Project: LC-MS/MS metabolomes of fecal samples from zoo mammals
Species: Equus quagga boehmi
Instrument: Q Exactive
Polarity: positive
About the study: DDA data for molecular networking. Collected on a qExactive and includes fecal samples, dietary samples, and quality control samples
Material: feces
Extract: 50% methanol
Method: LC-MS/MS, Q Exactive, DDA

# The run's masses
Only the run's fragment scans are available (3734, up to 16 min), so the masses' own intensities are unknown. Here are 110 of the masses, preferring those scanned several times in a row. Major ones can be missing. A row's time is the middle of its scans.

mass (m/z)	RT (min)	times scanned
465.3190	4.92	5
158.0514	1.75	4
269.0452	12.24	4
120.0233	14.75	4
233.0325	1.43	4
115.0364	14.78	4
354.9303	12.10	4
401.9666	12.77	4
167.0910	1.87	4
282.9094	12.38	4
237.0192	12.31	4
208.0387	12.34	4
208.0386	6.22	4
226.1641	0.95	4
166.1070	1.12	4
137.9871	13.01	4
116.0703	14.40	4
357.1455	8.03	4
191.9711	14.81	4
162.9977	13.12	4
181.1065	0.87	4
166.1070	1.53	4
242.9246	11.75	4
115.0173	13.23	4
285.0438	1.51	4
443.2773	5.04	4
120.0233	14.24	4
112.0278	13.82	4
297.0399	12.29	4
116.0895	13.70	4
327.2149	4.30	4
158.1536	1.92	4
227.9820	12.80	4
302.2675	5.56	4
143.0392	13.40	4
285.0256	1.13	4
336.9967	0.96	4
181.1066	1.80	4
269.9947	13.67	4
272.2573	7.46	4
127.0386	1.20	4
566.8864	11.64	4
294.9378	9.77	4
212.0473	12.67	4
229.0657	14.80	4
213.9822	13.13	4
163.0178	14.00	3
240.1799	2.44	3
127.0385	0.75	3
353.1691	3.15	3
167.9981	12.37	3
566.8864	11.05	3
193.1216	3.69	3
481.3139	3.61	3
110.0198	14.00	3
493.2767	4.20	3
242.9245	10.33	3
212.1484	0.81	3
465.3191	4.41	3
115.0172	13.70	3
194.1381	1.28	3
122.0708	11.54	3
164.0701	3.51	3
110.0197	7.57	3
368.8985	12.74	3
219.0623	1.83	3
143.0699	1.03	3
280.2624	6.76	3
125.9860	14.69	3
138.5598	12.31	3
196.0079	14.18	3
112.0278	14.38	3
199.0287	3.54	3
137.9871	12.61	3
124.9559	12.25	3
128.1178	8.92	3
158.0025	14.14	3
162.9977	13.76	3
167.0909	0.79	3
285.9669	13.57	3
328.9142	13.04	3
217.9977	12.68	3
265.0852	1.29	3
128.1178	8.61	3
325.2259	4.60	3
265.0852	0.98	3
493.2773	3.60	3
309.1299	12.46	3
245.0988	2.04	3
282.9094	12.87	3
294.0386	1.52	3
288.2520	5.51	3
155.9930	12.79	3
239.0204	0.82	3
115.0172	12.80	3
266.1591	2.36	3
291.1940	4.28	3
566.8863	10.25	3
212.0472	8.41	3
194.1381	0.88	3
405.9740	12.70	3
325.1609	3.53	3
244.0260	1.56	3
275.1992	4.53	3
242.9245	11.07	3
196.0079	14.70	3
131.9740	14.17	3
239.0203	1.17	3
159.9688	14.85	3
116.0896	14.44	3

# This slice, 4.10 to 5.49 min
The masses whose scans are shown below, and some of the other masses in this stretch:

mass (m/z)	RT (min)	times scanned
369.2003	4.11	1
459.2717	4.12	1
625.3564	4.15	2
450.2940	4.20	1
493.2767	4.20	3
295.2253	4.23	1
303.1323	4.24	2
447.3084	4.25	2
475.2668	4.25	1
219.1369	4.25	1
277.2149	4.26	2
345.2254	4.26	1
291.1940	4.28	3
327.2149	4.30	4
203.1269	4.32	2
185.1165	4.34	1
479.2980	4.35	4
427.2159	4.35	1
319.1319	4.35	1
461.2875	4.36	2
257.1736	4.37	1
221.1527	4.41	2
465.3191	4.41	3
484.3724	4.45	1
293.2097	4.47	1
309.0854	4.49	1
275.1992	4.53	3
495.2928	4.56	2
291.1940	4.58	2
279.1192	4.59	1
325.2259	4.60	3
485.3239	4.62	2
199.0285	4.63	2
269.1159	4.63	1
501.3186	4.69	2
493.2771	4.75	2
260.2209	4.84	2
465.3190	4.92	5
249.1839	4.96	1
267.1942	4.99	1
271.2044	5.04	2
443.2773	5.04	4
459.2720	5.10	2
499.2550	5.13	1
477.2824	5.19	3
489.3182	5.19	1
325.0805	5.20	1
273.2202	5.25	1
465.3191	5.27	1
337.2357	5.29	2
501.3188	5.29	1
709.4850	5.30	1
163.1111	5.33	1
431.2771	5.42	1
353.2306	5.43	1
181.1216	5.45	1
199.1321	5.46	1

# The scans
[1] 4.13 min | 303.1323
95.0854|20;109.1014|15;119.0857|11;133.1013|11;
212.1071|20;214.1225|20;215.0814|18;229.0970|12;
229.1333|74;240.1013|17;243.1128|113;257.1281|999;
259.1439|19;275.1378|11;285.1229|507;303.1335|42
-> Ion formula C16H19N2O4+; adduct and structure open.
Peak formulas, by exact mass:
229.1333 C14H17N2O+ (loss of C2H2O3)
243.1128 C14H15N2O2+ (loss of C2H4O2)
257.1281 C15H17N2O2+ (loss of CH2O2)
285.1229 C16H17N2O3+ (loss of H2O)
303.1335 C16H19N2O4+ precursor

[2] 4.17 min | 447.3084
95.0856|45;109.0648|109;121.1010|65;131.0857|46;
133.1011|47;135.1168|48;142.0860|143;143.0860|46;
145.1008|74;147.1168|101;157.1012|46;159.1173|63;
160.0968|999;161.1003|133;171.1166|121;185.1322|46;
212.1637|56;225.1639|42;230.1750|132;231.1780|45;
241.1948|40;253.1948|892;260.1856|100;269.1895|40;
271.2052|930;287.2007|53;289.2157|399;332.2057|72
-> Ion formula C27H43O5+; adduct and structure open. Class: Steroids and steroid derivatives.
Peak formulas, by exact mass:
95.0856 C7H11+
109.0648 C7H9O+
121.1010 C9H13+
131.0857 C10H11+
133.1011 C10H13+
135.1168 C10H15+
143.0860 C11H11+
145.1008 C11H13+
147.1168 C11H15+
157.1012 C12H13+
159.1173 C12H15+
171.1166 C13H15+
185.1322 C14H17+
225.1639 C17H21+
253.1948 C19H25+
269.1895 C19H25O+
271.2052 C19H27O+
287.2007 C19H27O2+
289.2157 C19H29O2+

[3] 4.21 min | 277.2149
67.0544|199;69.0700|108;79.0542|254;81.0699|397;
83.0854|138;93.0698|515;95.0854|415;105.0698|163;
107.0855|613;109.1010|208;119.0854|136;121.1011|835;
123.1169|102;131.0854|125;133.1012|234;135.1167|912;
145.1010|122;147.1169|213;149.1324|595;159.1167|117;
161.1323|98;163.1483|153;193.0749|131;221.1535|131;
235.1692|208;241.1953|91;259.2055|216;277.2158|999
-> Ion formula C18H29O2+; adduct and structure open.
Peak formulas, by exact mass:
67.0544 C5H7+
69.0700 C5H9+
79.0542 C6H7+
81.0699 C6H9+
83.0854 C6H11+
93.0698 C7H9+
95.0854 C7H11+
105.0698 C8H9+
107.0855 C8H11+
109.1010 C8H13+
119.0854 C9H11+
121.1011 C9H13+
123.1169 C9H15+
131.0854 C10H11+
133.1012 C10H13+
135.1167 C10H15+
145.1010 C11H13+
147.1169 C11H15+
149.1324 C11H17+
159.1167 C12H15+
161.1323 C12H17+
163.1483 C12H19+
221.1535 C14H21O2+ (loss of C4H8)
235.1692 C15H23O2+ (loss of C3H6)
241.1953 C18H25+ (loss of 2 H2O)
259.2055 C18H27O+ (loss of H2O)
277.2158 C18H29O2+ precursor

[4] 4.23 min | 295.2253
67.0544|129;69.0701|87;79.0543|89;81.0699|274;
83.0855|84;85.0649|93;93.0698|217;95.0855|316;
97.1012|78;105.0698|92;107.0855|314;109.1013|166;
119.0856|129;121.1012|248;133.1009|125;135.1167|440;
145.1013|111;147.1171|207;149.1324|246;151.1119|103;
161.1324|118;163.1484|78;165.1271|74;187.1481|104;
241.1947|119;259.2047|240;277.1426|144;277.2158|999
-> Ion formula C18H31O3+; adduct and structure open.
Peak formulas, by exact mass:
67.0544 C5H7+
69.0701 C5H9+
79.0543 C6H7+
81.0699 C6H9+
83.0855 C6H11+
85.0649 C5H9O+
93.0698 C7H9+
95.0855 C7H11+
97.1012 C7H13+
105.0698 C8H9+
107.0855 C8H11+
109.1013 C8H13+
119.0856 C9H11+
121.1012 C9H13+
133.1009 C10H13+
135.1167 C10H15+
145.1013 C11H13+
147.1171 C11H15+
149.1324 C11H17+
151.1119 C10H15O+
161.1324 C12H17+
163.1484 C12H19+
165.1271 C11H17O+
241.1947 C18H25+ (loss of 3 H2O)
259.2047 C18H27O+ (loss of 2 H2O)
277.2158 C18H29O2+ (loss of H2O)

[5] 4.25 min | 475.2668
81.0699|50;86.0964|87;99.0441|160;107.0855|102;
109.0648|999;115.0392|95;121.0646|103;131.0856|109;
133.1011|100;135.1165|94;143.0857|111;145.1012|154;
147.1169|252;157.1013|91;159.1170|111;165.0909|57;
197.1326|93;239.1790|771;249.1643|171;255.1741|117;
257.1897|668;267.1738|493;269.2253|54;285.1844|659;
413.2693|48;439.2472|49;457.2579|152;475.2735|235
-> Tentative composition C27H39O7+.
Peak formulas, by exact mass:
81.0699 C6H9+
99.0441 C5H7O2+
107.0855 C8H11+
109.0648 C7H9O+
115.0392 C5H7O3+
121.0646 C8H9O+
131.0856 C10H11+
133.1011 C10H13+
135.1165 C10H15+
143.0857 C11H11+
145.1012 C11H13+
147.1169 C11H15+
157.1013 C12H13+
159.1170 C12H15+
165.0909 C10H13O2+
197.1326 C15H17+
239.1790 C18H23+
249.1643 C19H21+
255.1741 C18H23O+
257.1897 C18H25O+
267.1738 C19H23O+
269.2253 C20H29+
285.1844 C19H25O2+
413.2693 C26H37O4+ (loss of CH2O3)
439.2472 C27H35O5+ (loss of 2 H2O)
457.2579 C27H37O6+ (loss of H2O)
475.2735 C27H39O7+ precursor

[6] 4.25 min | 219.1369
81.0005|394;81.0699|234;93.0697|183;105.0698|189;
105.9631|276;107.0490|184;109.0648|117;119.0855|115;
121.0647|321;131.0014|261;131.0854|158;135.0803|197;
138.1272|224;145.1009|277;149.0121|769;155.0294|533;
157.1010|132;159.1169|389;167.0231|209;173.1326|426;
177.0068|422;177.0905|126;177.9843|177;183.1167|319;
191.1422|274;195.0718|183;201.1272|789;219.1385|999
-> Ion formula C14H19O2+; adduct and structure open.
Peak formulas, by exact mass:
81.0699 C6H9+
93.0697 C7H9+
105.0698 C8H9+
107.0490 C7H7O+
109.0648 C7H9O+
119.0855 C9H11+
121.0647 C8H9O+ (loss of C6H10O)
131.0854 C10H11+ (loss of C4H8O2)
135.0803 C9H11O+ (loss of C5H8O)
145.1009 C11H13+ (loss of C3H6O2)
157.1010 C12H13+ (loss of C2H6O2)
159.1169 C12H15+ (loss of C2H4O2)
173.1326 C13H17+ (loss of CH2O2)
177.0905 C11H13O2+ (loss of C3H6)
183.1167 C14H15+ (loss of 2 H2O)
191.1422 C13H19O+ (loss of CO)
201.1272 C14H17O+ (loss of H2O)
219.1385 C14H19O2+ precursor

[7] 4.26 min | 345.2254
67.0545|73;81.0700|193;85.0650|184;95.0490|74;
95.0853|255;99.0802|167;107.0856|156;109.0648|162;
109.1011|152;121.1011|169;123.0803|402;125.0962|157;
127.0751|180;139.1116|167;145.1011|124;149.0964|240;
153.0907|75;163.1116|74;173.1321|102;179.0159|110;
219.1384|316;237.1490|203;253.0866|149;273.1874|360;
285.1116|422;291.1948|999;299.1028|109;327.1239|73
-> C18H33O6+; most likely C18H32O6 as [M+H]+. No structure assigned.
Chance of each structure for C18H32O6 [M+H]+:
delta14-9-PhytoF, CCC(O)C=CC(O)C1CC(O)C(CCCCCCCC(=O)O)O1: 7%
FA 18:2+4O, CCC(O)C1CC(O)C(C=CC(O)CCCCCCCC(=O)O)O1: 5%
delta14-10-PhytoF, CCC(O)C=CC1OC(C(O)CCCCCCCC(=O)O)CC1O: 4%
not listed: 84%
Peak formulas, by exact mass:
67.0545 C5H7+
81.0700 C6H9+
85.0650 C5H9O+
95.0490 C6H7O+
95.0853 C7H11+
99.0802 C6H11O+
107.0856 C8H11+
109.0648 C7H9O+
109.1011 C8H13+
121.1011 C9H13+
123.0803 C8H11O+
125.0962 C8H13O+
127.0751 C7H11O2+
139.1116 C9H15O+
145.1011 C11H13+
149.0964 C10H13O+
153.0907 C9H13O2+
163.1116 C11H15O+
173.1321 C13H17+
291.1948 C18H27O3+ (loss of 3 H2O)

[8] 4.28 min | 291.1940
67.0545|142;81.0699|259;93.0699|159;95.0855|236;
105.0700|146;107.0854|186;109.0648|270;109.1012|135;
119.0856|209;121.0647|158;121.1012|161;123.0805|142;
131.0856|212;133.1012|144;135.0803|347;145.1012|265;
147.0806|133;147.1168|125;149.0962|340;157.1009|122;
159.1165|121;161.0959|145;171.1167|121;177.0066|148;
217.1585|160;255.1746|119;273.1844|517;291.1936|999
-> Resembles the [M+H-2H2O]+ spectrum of FA 18:2;O3 (m/z 293.2111); the precursor differs by -H2. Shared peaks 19, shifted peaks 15. Ion formula C18H27O3+. The scaffold is a hypothesis.
Peak formulas, by exact mass:
67.0545 C5H7+
81.0699 C6H9+
93.0699 C7H9+
95.0855 C7H11+
105.0700 C8H9+
107.0854 C8H11+
109.0648 C7H9O+
109.1012 C8H13+
119.0856 C9H11+
121.0647 C8H9O+
121.1012 C9H13+
123.0805 C8H11O+
131.0856 C10H11+
133.1012 C10H13+
135.0803 C9H11O+
145.1012 C11H13+
147.0806 C10H11O+
147.1168 C11H15+
149.0962 C10H13O+
157.1009 C12H13+
159.1165 C12H15+
161.0959 C11H13O+
171.1167 C13H15+
255.1746 C18H23O+ (loss of 2 H2O)
273.1844 C18H25O2+ (loss of H2O)
291.1936 C18H27O3+ precursor

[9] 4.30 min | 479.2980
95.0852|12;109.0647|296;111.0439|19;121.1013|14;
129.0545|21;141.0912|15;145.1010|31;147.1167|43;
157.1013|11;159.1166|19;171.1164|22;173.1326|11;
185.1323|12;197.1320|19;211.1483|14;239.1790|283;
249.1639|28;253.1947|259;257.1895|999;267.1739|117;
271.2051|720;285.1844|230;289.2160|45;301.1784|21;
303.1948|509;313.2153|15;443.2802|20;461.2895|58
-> Ion formula C27H43O7+; adduct and structure open.
Peak formulas, by exact mass:
109.0647 C7H9O+
147.1167 C11H15+
239.1790 C18H23+
253.1947 C19H25+
257.1895 C18H25O+
271.2051 C19H27O+
285.1844 C19H25O2+
289.2160 C19H29O2+
303.1948 C19H27O3+
461.2895 C27H41O6+ (loss of H2O)

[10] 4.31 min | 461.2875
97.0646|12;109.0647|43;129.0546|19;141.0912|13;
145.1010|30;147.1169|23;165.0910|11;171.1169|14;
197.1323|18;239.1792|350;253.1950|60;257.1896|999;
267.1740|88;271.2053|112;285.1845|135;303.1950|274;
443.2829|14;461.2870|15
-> Ion formula C27H41O6+; adduct and structure open. Class: Steroids and steroid derivatives.
Peak formulas, by exact mass:
109.0647 C7H9O+
239.1792 C18H23+
253.1950 C19H25+
257.1896 C18H25O+
267.1740 C19H23O+
271.2053 C19H27O+
285.1845 C19H25O2+
303.1950 C19H27O3+
461.2870 C27H41O6+ precursor

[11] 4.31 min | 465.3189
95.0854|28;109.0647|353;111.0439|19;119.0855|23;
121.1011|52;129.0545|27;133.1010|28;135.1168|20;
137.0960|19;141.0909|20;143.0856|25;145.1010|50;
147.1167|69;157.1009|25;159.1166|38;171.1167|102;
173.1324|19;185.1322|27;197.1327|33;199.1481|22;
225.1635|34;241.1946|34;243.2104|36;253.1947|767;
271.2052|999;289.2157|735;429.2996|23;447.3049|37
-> Ion formula C27H45O6+; adduct and structure open.
Peak formulas, by exact mass:
109.0647 C7H9O+
121.1011 C9H13+
145.1010 C11H13+
147.1167 C11H15+
171.1167 C13H15+
253.1947 C19H25+
271.2052 C19H27O+
289.2157 C19H29O2+

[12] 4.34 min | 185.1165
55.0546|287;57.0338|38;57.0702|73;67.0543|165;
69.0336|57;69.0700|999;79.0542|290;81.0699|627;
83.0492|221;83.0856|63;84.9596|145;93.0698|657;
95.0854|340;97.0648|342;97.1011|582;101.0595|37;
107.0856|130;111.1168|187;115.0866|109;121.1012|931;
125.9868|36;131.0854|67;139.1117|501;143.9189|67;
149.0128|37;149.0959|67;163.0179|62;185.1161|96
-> Ion formula C10H17O3+; adduct and structure open.
Chance of each structure for C10H18O4 [M+H-H2O]+:
Sebacic acid, O=C(O)CCCCCCCCC(=O)O: 36%
not listed: 64%
Peak formulas, by exact mass:
55.0546 C4H7+
57.0702 C4H9+
67.0543 C5H7+
69.0336 C4H5O+
69.0700 C5H9+
79.0542 C6H7+
81.0699 C6H9+
83.0492 C5H7O+
83.0856 C6H11+
93.0698 C7H9+ (loss of C3H8O3)
95.0854 C7H11+ (loss of C3H6O3)
97.0648 C6H9O+ (loss of C4H8O2)
97.1011 C7H13+ (loss of C3H4O3)
107.0856 C8H11+ (loss of C2H6O3)
111.1168 C8H15+ (loss of C2H2O3)
121.1012 C9H13+ (loss of CH2O2 + H2O)
131.0854 C10H11+ (loss of 3 H2O)
139.1117 C9H15O+ (loss of CH2O2)
149.0959 C10H13O+ (loss of 2 H2O)
185.1161 C10H17O3+ precursor

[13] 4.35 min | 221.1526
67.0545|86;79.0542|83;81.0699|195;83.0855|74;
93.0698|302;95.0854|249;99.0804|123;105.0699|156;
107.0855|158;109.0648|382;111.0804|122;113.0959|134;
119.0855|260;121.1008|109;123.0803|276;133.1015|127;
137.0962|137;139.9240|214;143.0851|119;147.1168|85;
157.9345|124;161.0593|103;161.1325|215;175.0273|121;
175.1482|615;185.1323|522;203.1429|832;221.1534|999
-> Ion formula C14H21O2+; adduct and structure open.
Peak formulas, by exact mass:
67.0545 C5H7+
79.0542 C6H7+
81.0699 C6H9+
83.0855 C6H11+
93.0698 C7H9+
95.0854 C7H11+
99.0804 C6H11O+
105.0699 C8H9+
107.0855 C8H11+
109.0648 C7H9O+
111.0804 C7H11O+
113.0959 C7H13O+
119.0855 C9H11+
121.1008 C9H13+
123.0803 C8H11O+ (loss of C6H10O)
133.1015 C10H13+ (loss of C4H8O2)
137.0962 C9H13O+ (loss of C5H8O)
143.0851 C11H11+
147.1168 C11H15+ (loss of C3H6O2)
161.1325 C12H17+ (loss of C2H4O2)
175.1482 C13H19+ (loss of CH2O2)
185.1323 C14H17+ (loss of 2 H2O)
203.1429 C14H19O+ (loss of H2O)
221.1534 C14H21O2+ precursor

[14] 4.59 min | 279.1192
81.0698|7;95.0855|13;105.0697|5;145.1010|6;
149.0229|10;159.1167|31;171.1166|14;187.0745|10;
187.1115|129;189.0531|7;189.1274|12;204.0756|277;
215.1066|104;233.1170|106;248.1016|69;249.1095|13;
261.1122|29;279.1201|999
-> Tentative composition C13H20NaO5+.
Peak formulas, by exact mass:
95.0855 C7H11+
159.1167 C12H15+
187.1115 C13H15O+
204.0756 C10H13NaO3+•
248.1016 C12H17NaO4+•
249.1095 C12H18NaO4+ (loss of CH2O)
279.1201 C13H20NaO5+ precursor

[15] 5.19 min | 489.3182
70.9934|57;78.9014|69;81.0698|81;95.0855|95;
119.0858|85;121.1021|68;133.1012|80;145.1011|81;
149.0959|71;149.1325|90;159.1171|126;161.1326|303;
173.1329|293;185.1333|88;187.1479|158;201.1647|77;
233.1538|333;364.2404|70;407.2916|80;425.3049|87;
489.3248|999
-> Losses from the precursor: CH2O2 + H2O to 425.3049. By mass alone: 173.1329 C13H17+, 161.1326 C12H17+, 159.1171 C12H15+, 149.1325 C11H17+, 149.0959 C10H13O+, 145.1011 C11H13+, 133.1012 C10H13+, 119.0858 C9H11+, 95.0855 C7H11+, 81.0698 C6H9+. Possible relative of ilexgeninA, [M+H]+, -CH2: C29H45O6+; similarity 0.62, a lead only.

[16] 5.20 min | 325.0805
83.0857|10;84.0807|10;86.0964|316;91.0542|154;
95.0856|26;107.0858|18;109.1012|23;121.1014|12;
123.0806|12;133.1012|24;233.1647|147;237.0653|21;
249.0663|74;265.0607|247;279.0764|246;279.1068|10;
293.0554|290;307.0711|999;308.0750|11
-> C17H13N2O5+; most likely C17H12N2O5 as [M+H]+. No structure assigned.
Peak formulas, by exact mass:
91.0542 C7H7+
249.0663 C15H9N2O2+ (loss of C2H4O3)
265.0607 C15H9N2O3+ (loss of C2H4O2)
279.0764 C16H11N2O3+ (loss of CH2O2)
293.0554 C16H9N2O4+ (loss of CH4O)
307.0711 C17H11N2O4+ (loss of H2O)

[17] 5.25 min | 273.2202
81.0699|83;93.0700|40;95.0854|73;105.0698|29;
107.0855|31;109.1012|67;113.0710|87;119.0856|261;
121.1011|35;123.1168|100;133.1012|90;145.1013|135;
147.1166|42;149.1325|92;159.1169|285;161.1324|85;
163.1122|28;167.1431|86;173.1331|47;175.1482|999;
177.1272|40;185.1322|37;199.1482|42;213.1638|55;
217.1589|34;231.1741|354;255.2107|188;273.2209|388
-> Ion formula C19H29O+; adduct and structure open.
Peak formulas, by exact mass:
81.0699 C6H9+
93.0700 C7H9+
95.0854 C7H11+
109.1012 C8H13+
119.0856 C9H11+
123.1168 C9H15+
133.1012 C10H13+
145.1013 C11H13+
147.1166 C11H15+
149.1325 C11H17+
159.1169 C12H15+
161.1324 C12H17+
167.1431 C11H19O+
173.1331 C13H17+
175.1482 C13H19+ (loss of C6H10O)
177.1272 C12H17O+ (loss of C7H12)
199.1482 C15H19+ (loss of C4H10O)
213.1638 C16H21+ (loss of C3H8O)
231.1741 C16H23O+ (loss of C3H6)
255.2107 C19H27+ (loss of H2O)
273.2209 C19H29O+ precursor

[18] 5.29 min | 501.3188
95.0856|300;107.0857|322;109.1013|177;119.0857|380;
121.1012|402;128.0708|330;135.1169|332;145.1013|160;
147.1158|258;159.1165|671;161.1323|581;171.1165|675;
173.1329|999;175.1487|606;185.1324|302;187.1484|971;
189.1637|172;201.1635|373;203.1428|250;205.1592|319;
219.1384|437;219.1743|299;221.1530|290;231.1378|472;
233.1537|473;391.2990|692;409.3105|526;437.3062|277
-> Ion formula C30H45O6+; adduct and structure open. Class: Prenol lipids.
Peak formulas, by exact mass:
95.0856 C7H11+
107.0857 C8H11+
109.1013 C8H13+
119.0857 C9H11+
121.1012 C9H13+
135.1169 C10H15+
145.1013 C11H13+
147.1158 C11H15+
159.1165 C12H15+
161.1323 C12H17+
171.1165 C13H15+
173.1329 C13H17+
175.1487 C13H19+
185.1324 C14H17+
187.1484 C14H19+
189.1637 C14H21+
201.1635 C15H21+
203.1428 C14H19O+
205.1592 C14H21O+
219.1384 C14H19O2+
219.1743 C15H23O+
221.1530 C14H21O2+
231.1378 C15H19O2+
233.1537 C15H21O2+
391.2990 C28H39O+
409.3105 C28H41O2+ (loss of C2H4O4)
437.3062 C29H41O3+ (loss of CH2O2 + H2O)

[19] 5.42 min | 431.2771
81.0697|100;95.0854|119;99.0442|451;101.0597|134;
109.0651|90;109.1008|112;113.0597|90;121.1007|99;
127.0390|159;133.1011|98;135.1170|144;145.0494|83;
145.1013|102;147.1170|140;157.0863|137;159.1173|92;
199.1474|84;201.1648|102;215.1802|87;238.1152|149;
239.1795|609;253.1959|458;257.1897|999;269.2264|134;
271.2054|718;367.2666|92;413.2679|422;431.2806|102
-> Tentative composition C26H39O5+.
Peak formulas, by exact mass:
81.0697 C6H9+
95.0854 C7H11+
99.0442 C5H7O2+
101.0597 C5H9O2+
109.0651 C7H9O+
109.1008 C8H13+
113.0597 C6H9O2+
121.1007 C9H13+
127.0390 C6H7O3+
133.1011 C10H13+
135.1170 C10H15+
145.0494 C6H9O4+
145.1013 C11H13+
147.1170 C11H15+
157.0863 C8H13O3+
159.1173 C12H15+
199.1474 C15H19+
215.1802 C16H23+
239.1795 C18H23+
253.1959 C19H25+
257.1897 C18H25O+
269.2264 C20H29+
271.2054 C19H27O+
413.2679 C26H37O4+ (loss of H2O)
431.2806 C26H39O5+ precursor

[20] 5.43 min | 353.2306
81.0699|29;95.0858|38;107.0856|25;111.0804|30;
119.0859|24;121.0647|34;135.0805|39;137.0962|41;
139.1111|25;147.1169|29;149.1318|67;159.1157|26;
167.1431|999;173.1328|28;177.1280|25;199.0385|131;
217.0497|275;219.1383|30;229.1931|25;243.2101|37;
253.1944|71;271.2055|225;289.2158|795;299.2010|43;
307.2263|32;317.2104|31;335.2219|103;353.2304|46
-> Ion formula C20H33O5+; adduct and structure open.
Peak formulas, by exact mass:
137.0962 C9H13O+
149.1318 C11H17+
167.1431 C11H19O+
253.1944 C19H25+
271.2055 C19H27O+
289.2158 C19H29O2+ (loss of CH2O2 + H2O)
299.2010 C20H27O2+ (loss of 3 H2O)
335.2219 C20H31O4+ (loss of H2O)
353.2304 C20H33O5+ precursor

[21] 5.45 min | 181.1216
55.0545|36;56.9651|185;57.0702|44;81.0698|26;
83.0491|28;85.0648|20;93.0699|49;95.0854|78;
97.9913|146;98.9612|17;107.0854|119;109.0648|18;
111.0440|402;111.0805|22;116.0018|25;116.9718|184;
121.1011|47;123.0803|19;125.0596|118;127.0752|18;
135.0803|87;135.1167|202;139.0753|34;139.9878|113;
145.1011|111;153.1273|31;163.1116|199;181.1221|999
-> Ion formula C11H17O2+; adduct and structure open.
Peak formulas, by exact mass:
55.0545 C4H7+
57.0702 C4H9+
81.0698 C6H9+
83.0491 C5H7O+ (loss of C6H10O)
85.0648 C5H9O+ (loss of C6H8O)
93.0699 C7H9+ (loss of C4H8O2)
95.0854 C7H11+ (loss of C4H6O2)
107.0854 C8H11+ (loss of C3H6O2)
109.0648 C7H9O+ (loss of C4H8O)
111.0440 C6H7O2+ (loss of C5H10)
111.0805 C7H11O+ (loss of C4H6O)
121.1011 C9H13+ (loss of C2H4O2)
123.0803 C8H11O+ (loss of C3H6O)
125.0596 C7H9O2+ (loss of C4H8)
127.0752 C7H11O2+ (loss of C4H6)
135.0803 C9H11O+ (loss of C2H6O)
135.1167 C10H15+ (loss of CH2O2)
139.0753 C8H11O2+ (loss of C3H6)
145.1011 C11H13+ (loss of 2 H2O)
153.1273 C10H17O+ (loss of CO)
163.1116 C11H15O+ (loss of H2O)
181.1221 C11H17O2+ precursor

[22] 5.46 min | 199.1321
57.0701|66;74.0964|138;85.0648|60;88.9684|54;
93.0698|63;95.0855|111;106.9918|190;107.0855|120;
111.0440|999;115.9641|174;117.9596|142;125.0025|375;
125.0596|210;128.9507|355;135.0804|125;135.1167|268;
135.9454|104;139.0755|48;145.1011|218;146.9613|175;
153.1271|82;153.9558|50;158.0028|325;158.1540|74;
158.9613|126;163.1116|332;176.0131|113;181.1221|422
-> C11H19O3+; most likely C11H18O3 as [M+H]+. No structure assigned.
Peak formulas, by exact mass:
57.0701 C4H9+
85.0648 C5H9O+
93.0698 C7H9+
95.0855 C7H11+
107.0855 C8H11+ (loss of C3H8O3)
111.0440 C6H7O2+ (loss of C5H12O)
125.0596 C7H9O2+ (loss of C4H10O)
135.0804 C9H11O+
135.1167 C10H15+ (loss of CH2O2 + H2O)
139.0755 C8H11O2+ (loss of C3H8O)
145.1011 C11H13+ (loss of 3 H2O)
153.1271 C10H17O+ (loss of CH2O2)
163.1116 C11H15O+ (loss of 2 H2O)
181.1221 C11H17O2+ (loss of H2O)

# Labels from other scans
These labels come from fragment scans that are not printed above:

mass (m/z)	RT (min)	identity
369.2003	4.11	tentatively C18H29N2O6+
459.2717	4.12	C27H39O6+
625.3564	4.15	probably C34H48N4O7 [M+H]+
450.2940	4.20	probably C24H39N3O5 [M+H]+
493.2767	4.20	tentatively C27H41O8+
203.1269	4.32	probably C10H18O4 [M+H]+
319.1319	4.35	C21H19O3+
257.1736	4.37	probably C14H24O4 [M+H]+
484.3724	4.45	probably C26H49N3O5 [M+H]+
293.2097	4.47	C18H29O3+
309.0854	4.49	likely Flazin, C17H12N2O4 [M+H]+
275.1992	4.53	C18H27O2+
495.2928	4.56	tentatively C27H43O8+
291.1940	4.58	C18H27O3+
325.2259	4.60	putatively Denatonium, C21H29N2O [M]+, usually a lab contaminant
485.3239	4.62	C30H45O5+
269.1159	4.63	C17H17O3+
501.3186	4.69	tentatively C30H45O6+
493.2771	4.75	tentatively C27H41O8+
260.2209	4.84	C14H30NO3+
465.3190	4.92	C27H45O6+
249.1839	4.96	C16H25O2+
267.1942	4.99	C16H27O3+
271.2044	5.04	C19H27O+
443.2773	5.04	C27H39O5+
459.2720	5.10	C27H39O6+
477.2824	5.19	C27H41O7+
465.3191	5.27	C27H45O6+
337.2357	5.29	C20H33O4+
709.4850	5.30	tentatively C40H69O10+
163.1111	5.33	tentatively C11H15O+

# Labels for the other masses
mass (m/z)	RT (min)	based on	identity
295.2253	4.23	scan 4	C18H31O3+
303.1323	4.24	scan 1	C16H19N2O4+
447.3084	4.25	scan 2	C27H43O5+
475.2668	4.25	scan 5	tentatively C27H39O7+
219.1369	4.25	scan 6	C14H19O2+
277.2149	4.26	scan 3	C18H29O2+
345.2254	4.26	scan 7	probably C18H32O6 [M+H]+
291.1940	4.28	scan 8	C18H27O3+
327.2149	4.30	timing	probably [M+H-H2O]+ of the molecule that gives 345.2254 (C18H32O6)
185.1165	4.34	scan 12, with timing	probably [M+H-H2O]+ of the molecule that gives 203.1269 (C10H18O4)
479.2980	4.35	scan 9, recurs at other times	C27H43O7+ (perhaps background, or a peak's tail)
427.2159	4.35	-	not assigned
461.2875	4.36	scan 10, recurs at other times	C27H41O6+ (perhaps background, or a peak's tail)
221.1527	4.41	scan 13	C14H21O2+
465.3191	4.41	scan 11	C27H45O6+
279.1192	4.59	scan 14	tentatively C13H20NaO5+
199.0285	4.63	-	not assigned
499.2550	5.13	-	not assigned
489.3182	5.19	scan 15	not assigned
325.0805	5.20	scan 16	probably C17H12N2O5 [M+H]+
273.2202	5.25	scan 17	C19H29O+
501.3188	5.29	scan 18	C30H45O6+
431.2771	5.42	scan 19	tentatively C26H39O5+
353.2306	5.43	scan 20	C20H33O5+
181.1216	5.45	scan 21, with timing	probably [M+H-H2O]+ of the molecule that gives 199.1321 (C11H18O3)
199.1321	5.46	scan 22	probably C11H18O3 [M+H]+

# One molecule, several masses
- At 4.26 min, 2 masses probably come from one molecule, C18H32O6: 345.2254 [M+H]+ and 327.2149 [M+H-H2O]+.
- At 4.32 min, 2 masses probably come from one molecule, C10H18O4: 203.1269 [M+H]+ and 185.1165 [M+H-H2O]+.
- At 5.46 min, 2 masses probably come from one molecule, C11H18O3: 199.1321 [M+H]+ and 181.1216 [M+H-H2O]+.